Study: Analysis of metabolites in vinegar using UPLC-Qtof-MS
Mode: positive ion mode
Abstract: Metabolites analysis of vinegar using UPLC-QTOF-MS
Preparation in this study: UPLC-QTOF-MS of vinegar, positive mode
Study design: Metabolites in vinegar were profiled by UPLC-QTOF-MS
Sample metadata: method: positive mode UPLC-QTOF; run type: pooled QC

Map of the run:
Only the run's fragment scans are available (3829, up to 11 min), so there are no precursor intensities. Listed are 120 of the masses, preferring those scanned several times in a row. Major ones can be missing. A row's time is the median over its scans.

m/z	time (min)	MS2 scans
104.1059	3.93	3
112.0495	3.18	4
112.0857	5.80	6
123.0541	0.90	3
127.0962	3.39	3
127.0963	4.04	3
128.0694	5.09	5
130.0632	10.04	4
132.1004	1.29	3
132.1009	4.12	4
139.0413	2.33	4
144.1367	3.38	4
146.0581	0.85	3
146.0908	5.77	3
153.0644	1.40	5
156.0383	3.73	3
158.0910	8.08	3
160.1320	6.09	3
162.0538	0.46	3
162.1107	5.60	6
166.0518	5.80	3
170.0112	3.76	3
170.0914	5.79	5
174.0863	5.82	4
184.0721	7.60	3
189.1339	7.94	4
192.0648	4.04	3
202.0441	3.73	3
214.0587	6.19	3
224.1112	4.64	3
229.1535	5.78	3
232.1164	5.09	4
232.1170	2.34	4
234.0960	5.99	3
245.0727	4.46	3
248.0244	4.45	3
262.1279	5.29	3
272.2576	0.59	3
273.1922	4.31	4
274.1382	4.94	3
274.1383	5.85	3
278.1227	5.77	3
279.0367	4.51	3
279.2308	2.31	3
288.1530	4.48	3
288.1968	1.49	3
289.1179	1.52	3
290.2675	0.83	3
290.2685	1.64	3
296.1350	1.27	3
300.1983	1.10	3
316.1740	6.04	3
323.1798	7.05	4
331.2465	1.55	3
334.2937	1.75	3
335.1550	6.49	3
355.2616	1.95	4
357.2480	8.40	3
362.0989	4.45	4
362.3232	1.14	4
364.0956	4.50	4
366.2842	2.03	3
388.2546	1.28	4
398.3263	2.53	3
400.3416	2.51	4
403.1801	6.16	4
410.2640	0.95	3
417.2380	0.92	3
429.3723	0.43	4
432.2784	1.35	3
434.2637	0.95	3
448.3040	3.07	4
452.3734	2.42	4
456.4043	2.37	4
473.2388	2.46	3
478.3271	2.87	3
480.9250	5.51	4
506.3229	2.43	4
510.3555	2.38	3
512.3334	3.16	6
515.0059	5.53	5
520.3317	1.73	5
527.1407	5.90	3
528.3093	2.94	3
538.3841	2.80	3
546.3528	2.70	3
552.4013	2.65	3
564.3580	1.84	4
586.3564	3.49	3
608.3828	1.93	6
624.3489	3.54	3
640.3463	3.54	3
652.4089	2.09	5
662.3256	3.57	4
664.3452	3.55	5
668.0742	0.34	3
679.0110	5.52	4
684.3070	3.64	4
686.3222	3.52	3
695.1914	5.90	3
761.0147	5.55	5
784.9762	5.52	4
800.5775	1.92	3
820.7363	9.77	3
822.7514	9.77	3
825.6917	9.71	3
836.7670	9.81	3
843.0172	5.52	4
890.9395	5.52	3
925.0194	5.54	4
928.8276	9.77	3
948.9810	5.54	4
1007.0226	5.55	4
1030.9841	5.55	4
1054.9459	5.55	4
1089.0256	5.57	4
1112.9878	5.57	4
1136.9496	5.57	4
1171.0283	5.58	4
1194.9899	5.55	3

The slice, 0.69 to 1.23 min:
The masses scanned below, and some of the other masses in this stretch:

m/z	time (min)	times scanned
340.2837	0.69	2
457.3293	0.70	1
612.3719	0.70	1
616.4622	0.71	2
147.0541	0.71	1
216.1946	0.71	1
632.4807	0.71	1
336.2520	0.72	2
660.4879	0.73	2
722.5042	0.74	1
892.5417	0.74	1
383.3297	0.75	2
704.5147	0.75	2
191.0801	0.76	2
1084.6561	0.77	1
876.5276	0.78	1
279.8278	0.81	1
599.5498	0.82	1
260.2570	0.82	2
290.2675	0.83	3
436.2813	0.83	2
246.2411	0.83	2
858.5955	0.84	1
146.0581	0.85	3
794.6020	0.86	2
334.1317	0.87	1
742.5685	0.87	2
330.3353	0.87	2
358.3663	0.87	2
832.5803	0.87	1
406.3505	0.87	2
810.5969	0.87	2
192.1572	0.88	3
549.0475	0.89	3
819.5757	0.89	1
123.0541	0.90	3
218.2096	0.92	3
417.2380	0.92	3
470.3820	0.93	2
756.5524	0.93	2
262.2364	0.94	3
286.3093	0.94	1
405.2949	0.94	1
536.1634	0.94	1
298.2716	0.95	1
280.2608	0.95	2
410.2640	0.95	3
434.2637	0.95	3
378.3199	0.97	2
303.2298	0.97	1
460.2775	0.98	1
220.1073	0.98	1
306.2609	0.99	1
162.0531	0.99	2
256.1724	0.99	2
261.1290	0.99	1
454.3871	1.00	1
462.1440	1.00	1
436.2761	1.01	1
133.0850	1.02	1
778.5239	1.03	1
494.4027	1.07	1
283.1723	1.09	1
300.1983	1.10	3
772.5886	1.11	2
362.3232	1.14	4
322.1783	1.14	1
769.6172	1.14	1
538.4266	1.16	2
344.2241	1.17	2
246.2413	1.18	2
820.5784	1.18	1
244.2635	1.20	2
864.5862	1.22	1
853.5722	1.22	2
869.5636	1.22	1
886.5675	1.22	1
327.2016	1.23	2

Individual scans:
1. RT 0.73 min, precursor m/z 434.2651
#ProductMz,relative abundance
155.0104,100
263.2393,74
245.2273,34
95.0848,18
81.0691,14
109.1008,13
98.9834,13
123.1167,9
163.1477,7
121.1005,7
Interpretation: Composition C21H41NO6P+; not identified further. Another ion of the same compound would help confirm this. (p = 0.92).
Annotated peaks: 81.0691: C6H9+; 95.0848: C7H11+; 98.9834: H4O4P+; 109.1008: C8H13+; 121.1005: C9H13+; 123.1167: C9H15+; 163.1477: C12H19+; 245.2273: C18H29+

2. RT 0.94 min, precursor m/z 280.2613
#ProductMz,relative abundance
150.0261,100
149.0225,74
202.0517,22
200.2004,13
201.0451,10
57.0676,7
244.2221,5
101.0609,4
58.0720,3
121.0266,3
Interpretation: Tentative composition C18H34NO+. Another ion of the same compound would help confirm this. Much of the strong signal is not assigned to this ion.

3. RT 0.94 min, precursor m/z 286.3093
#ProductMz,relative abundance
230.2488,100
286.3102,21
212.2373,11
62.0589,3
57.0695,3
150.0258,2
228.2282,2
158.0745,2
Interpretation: Ion C18H40NO+, likely [M+H]+ of C18H39NO; structure open. (p = 0.93).
Annotated peaks: 212.2373: C14H30N+ (C4H10O lost); 230.2488: C14H32NO+ (C4H8 lost); 286.3102: C18H40NO+ precursor

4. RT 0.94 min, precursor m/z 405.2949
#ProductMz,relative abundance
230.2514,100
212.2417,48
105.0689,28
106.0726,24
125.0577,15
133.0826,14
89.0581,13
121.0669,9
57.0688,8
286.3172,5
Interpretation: Composition C18H42N2NaO6+; not identified further. Another ion of the same compound would help confirm this.

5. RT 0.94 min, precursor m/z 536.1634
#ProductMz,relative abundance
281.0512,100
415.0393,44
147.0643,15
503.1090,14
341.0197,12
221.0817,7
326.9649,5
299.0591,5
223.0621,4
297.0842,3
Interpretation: Reads as siloxane background ion. (p = 0.95)

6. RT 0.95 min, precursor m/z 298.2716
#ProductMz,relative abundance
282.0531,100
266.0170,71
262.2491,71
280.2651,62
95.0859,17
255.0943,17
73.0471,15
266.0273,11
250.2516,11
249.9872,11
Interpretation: Tentative composition C18H36NO2+. Much of the strong signal is not assigned to this ion.

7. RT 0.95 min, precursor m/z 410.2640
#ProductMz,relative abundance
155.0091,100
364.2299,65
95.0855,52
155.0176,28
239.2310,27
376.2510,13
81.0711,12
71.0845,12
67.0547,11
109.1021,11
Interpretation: [M+NH4]+ of C19H37O6P; a weak lead is CPA(16:0/0:0), CCCCCCCCCCCCCCCC(=O)OCC1COP(=O)(O)O1 or something close to it. (p = 0.59).
Annotated peaks: 67.0547: C5H7+; 71.0845: C5H11+; 81.0711: C6H9+; 95.0855: C7H11+; 109.1021: C8H13+; 155.0091: C3H8O5P+

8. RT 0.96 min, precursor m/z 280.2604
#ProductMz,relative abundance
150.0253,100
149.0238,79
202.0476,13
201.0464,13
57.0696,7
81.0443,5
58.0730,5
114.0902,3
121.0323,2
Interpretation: Tentative composition C18H34NO+. Another ion of the same compound would help confirm this. Much of the strong signal is not assigned to this ion.

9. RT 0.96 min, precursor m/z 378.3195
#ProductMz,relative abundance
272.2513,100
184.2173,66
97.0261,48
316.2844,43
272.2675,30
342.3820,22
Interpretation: Tentative formulas, best first: C20H44NO5+ 0.22.

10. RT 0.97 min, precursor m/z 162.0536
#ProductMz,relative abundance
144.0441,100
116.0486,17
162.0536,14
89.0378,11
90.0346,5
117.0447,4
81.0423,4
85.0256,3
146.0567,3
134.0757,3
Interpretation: Composition C9H8NO2+; not identified further. (p = 1.00).
Annotated peaks: 89.0378: C7H5+ (C2H3NO2 lost); 90.0346: C6H4N+ (C3H4O2 lost); 116.0486: C8H6N+ (CH2O2 lost); 144.0441: C9H6NO+ (H2O lost); 162.0536: C9H8NO2+ precursor

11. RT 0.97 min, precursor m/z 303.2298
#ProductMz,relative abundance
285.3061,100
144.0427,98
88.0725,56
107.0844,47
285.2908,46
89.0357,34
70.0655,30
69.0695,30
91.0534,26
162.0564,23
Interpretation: Fragments with one fitting formula: 70.0655 C4H8N+, 69.0695 C5H9+. Possible markers: 70.0655 (proline immonium).

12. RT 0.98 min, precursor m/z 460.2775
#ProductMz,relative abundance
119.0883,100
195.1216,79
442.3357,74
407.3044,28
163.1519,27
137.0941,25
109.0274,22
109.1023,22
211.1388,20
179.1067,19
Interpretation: Fragments with one fitting formula: 109.1023 C8H13+.

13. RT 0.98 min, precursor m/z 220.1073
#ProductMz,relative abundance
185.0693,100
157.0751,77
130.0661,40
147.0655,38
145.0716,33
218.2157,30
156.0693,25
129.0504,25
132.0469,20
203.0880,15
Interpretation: Neutral losses: H2O + NH3 to 185.0693. Tentative formulas, best first: C11H14N3O2+ 0.60. If right, neutral C11H13N3O2, [M+H]+. If C11H14N3O2+: peaks explained: 185.0693 C11H9N2O+, 157.0751 C10H9N2+, 130.0661 C9H8N+.

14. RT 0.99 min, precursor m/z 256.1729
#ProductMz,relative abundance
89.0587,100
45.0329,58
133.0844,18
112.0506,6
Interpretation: Ion C10H26NO6+, likely [M+NH4]+ of C10H22O6; structure open. (p = 0.95). Likely class: Organooxygen compounds.
Annotated peaks: 45.0329: C2H5O+; 89.0587: C4H9O2+; 133.0844: C6H13O3+
Chance of each structure for C10H22O6 [M+NH4]+: pentaethylene glycol, OCCOCCOCCOCCOCCO 0.16; something else 0.84

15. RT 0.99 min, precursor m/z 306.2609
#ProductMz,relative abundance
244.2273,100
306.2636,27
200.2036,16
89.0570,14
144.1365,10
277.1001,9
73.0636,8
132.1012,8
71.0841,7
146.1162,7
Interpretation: Fragments with one fitting formula: 71.0841 C5H11+. Tentative formulas, best first: C16H36NO4+ 0.36.

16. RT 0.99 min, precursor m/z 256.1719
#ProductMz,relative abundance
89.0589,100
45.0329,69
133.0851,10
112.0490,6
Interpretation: Ion C10H26NO6+, likely [M+NH4]+ of C10H22O6; structure open. (p = 0.95). Likely class: Organooxygen compounds.
Annotated peaks: 45.0329: C2H5O+; 89.0589: C4H9O2+; 133.0851: C6H13O3+
Chance of each structure for C10H22O6 [M+NH4]+: pentaethylene glycol, OCCOCCOCCOCCOCCO 0.16; something else 0.84

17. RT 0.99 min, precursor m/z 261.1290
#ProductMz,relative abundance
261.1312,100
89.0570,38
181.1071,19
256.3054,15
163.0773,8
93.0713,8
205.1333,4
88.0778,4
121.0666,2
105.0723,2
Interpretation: Elutes with scan 14, and the two masses fit one molecule, C10H22O6, as [M+NH4]+ there and [M+Na]+ here. That would make the ion C10H22NaO6+.

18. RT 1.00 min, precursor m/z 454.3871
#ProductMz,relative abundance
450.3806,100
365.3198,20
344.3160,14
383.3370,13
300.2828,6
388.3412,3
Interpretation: Tentative composition C27H52NO4+. Much of the strong signal is not assigned to this ion.

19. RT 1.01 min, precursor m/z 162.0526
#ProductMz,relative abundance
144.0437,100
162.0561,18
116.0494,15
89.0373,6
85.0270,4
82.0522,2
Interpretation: Composition C9H8NO2+; not identified further. (p = 1.00).
Annotated peaks: 89.0373: C7H5+ (C2H3NO2 lost); 116.0494: C8H6N+ (CH2O2 lost); 144.0437: C9H6NO+ (H2O lost); 162.0561: C9H8NO2+ precursor

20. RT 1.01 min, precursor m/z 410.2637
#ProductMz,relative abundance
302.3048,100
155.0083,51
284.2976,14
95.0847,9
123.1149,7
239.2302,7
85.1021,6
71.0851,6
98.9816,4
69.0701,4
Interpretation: Tentative composition C19H41NO6P+. This scan alone may not settle the call. (p = 0.69).
Annotated peaks: 71.0851: C5H11+; 85.1021: C6H13+; 95.0847: C7H11+; 123.1149: C9H15+; 155.0083: C3H8O5P+; 302.3048: C18H40NO2+

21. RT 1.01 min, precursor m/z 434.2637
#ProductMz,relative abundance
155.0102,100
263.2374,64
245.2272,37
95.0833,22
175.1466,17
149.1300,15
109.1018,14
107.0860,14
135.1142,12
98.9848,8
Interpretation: Fragments with one fitting formula: 109.1018 C8H13+, 107.0860 C8H11+. Tentative formulas, best first: C21H41NO6P+ 0.44.

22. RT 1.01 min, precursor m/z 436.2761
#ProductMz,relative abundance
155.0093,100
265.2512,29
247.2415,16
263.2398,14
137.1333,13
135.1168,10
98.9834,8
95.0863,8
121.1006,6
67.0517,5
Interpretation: Tentative composition C21H43NO6P+. (p = 0.89).
Annotated peaks: 95.0863: C7H11+; 98.9834: H4O4P+; 121.1006: C9H13+; 135.1168: C10H15+; 137.1333: C10H17+; 155.0093: C3H8O5P+; 247.2415: C18H31+; 265.2512: C18H33O+

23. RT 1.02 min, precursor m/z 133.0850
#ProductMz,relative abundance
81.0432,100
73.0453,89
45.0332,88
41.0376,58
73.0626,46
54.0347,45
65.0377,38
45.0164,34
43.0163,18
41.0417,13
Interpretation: Fragments with one fitting formula: 45.0332 C2H5O+, 43.0163 C2H3O+, 41.0376 C3H5+.

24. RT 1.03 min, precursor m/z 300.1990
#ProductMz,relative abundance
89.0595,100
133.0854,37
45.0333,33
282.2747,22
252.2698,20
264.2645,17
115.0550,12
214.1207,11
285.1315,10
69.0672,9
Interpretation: [M+NH4]+ of C12H26O7, probably Hexaethylene glycol, OCCOCCOCCOCCOCCOCCO. This scan alone may not settle the call. (p = 0.85).
Annotated peaks: 45.0333: C2H5O+; 89.0595: C4H9O2+ from *CCOCCO; 115.0550: C9H7+; 133.0854: C6H13O3+ from *CCOCCOCCO
Chance of each structure for C12H26O7 [M+NH4]+: Hexaethylene glycol, OCCOCCOCCOCCOCCOCCO 0.85; something else 0.15

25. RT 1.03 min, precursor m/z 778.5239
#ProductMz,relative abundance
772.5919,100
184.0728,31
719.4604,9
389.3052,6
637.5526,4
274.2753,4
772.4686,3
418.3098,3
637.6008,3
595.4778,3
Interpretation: Tentative composition C42H78NNaO8P+. Another ion of the same compound would help confirm this.

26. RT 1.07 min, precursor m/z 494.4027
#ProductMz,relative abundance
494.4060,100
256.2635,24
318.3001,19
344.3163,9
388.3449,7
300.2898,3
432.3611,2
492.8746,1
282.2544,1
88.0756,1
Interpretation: Tentative formulas, best first: C26H56NO7+ 0.60. If C26H56NO7+: assigned ions: 388.3449 C22H46NO4+, 344.3163 C20H42NO3+, 318.3001 C18H40NO3+, 300.2898 C18H38NO2+, 256.2635 C16H34NO+.

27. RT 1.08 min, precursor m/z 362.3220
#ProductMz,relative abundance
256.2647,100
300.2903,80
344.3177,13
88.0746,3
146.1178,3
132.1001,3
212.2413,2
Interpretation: [M+H]+ of C20H43NO4; a weak lead is CCCCCCCCCCCCN(CCOCCO)CCOCCO or something close to it. (p = 0.54). Likely class: Organonitrogen compounds.
Annotated peaks: 256.2647: C16H34NO+; 300.2903: C18H38NO2+ (C2H6O2 lost); 344.3177: C20H42NO3+ (H2O lost)

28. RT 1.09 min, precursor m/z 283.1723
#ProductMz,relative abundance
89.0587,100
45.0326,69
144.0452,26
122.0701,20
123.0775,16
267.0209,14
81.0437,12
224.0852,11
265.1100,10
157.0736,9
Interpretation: Tentative composition C12H27O7+. Another ion of the same compound would help confirm this. (p = 0.80).
Annotated peaks: 45.0326: C2H5O+; 89.0587: C4H9O2+

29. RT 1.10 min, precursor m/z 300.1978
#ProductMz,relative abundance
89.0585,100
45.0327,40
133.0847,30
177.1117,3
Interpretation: Hexaethylene glycol, OCCOCCOCCOCCOCCOCCO; C12H26O7, [M+NH4]+. No standard was run. (p = 0.91).
Annotated peaks: 45.0327: C2H5O+; 89.0585: C4H9O2+ from *CCOCCO; 133.0847: C6H13O3+ from *CCOCCOCCO
Chance of each structure for C12H26O7 [M+NH4]+: Hexaethylene glycol, OCCOCCOCCOCCOCCOCCO 0.91; something else 0.09

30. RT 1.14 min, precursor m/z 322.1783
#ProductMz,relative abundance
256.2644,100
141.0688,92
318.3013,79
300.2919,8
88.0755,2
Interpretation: Tentative composition C12H29NNaO7+. Another ion of the same compound would help confirm this. Much of the strong signal is not assigned to this ion.

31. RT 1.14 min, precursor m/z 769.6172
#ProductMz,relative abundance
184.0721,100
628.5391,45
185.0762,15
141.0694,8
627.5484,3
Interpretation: Tentative composition C44H86N2O6P+. (p = 0.81).
Annotated peaks: 141.0694: C11H9+; 184.0721: C5H15NO4P+; 628.5391: C37H75NO4P+

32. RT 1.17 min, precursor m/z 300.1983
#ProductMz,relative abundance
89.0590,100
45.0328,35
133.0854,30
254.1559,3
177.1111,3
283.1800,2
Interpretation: Hexaethylene glycol, OCCOCCOCCOCCOCCOCCO; C12H26O7, [M+NH4]+. No standard was run. (p = 0.91).
Annotated peaks: 45.0328: C2H5O+; 89.0590: C4H9O2+ from *CCOCCO; 133.0854: C6H13O3+ from *CCOCCOCCO
Chance of each structure for C12H26O7 [M+NH4]+: Hexaethylene glycol, OCCOCCOCCOCCOCCOCCO 0.91; something else 0.09

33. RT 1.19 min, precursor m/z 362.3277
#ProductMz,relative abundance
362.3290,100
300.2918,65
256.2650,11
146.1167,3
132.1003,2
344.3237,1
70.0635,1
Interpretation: [M+H]+ of C20H43NO4; a weak lead is CCCCCCCCCCCCN(CCOCCO)CCOCCO or something close to it. (p = 0.52). Likely class: Organonitrogen compounds.
Annotated peaks: 146.1167: C7H16NO2+; 256.2650: C16H34NO+; 300.2918: C18H38NO2+ (C2H6O2 lost); 362.3290: C20H44NO4+ precursor

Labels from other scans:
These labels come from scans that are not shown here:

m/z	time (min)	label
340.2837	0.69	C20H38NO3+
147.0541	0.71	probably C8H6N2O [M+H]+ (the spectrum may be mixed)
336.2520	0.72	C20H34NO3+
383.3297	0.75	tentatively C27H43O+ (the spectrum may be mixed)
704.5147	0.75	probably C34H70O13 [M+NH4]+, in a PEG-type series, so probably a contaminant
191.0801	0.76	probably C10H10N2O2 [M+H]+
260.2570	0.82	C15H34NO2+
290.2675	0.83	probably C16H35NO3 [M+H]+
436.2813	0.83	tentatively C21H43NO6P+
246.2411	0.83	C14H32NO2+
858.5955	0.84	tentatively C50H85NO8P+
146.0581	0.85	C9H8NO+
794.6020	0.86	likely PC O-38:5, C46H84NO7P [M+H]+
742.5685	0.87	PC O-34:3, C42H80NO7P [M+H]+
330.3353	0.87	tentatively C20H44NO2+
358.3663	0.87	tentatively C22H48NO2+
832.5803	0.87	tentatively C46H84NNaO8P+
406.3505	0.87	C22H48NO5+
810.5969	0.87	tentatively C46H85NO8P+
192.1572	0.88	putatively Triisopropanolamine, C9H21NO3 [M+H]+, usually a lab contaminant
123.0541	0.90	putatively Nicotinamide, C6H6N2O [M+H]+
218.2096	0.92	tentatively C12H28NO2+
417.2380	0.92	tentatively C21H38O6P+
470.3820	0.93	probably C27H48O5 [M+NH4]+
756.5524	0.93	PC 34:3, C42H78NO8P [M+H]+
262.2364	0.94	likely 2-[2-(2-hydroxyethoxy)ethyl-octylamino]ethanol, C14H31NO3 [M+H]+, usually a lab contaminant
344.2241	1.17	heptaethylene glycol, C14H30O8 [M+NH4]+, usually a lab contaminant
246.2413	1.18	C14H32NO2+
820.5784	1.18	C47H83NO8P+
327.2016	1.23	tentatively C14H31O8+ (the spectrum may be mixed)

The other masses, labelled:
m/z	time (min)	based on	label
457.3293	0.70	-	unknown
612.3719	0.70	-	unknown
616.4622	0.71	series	likely an ethoxylated polymer, one of a series with steps of C2H4O
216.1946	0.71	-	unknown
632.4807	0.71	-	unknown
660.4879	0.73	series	likely an ethoxylated polymer, one of a series with steps of C2H4O
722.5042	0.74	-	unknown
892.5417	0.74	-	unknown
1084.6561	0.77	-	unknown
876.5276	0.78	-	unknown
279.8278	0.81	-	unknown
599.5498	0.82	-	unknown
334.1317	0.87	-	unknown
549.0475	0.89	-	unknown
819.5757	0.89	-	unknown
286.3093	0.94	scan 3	probably C18H39NO [M+H]+
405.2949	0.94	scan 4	probably C18H42N2NaO6+
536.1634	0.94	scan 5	probably a siloxane background ion
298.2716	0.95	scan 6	tentatively C18H36NO2+ (the spectrum may be mixed)
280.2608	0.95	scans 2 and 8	tentatively C18H34NO+ (the spectrum may be mixed)
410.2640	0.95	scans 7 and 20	tentatively CPA(16:0/0:0) or an isomer, C19H37O6P [M+NH4]+
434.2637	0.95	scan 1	probably C21H41NO6P+
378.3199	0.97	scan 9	unknown
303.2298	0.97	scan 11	unknown
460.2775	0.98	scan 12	unknown
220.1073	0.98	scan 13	unknown
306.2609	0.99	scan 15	unknown
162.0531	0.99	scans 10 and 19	C9H8NO2+
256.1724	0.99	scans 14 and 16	probably C10H22O6 [M+NH4]+
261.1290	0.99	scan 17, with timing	probably [M+Na]+ of the molecule that gives 256.1724 (C10H22O6)
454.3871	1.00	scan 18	tentatively C27H52NO4+ (the spectrum may be mixed)
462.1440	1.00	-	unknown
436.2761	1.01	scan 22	tentatively C21H43NO6P+
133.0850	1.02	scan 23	unknown
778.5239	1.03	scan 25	tentatively C42H78NNaO8P+
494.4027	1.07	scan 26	unknown
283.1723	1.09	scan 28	tentatively C12H27O7+
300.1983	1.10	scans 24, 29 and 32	likely Hexaethylene glycol, C12H26O7 [M+NH4]+, usually a lab contaminant
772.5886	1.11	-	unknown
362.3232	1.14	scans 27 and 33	tentatively CCCCCCCCCCCCN(CCOCCO)CCOCCO or an isomer, C20H43NO4 [M+H]+, usually a lab contaminant
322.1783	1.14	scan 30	tentatively C12H29NNaO7+ (the spectrum may be mixed)
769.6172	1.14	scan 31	tentatively C44H86N2O6P+
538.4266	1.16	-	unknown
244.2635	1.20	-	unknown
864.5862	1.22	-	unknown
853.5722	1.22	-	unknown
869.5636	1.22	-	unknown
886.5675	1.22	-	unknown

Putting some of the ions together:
- At 0.99 min, 2 masses probably come from one molecule, C10H22O6: 256.1724 [M+NH4]+ and 261.1290 [M+Na]+.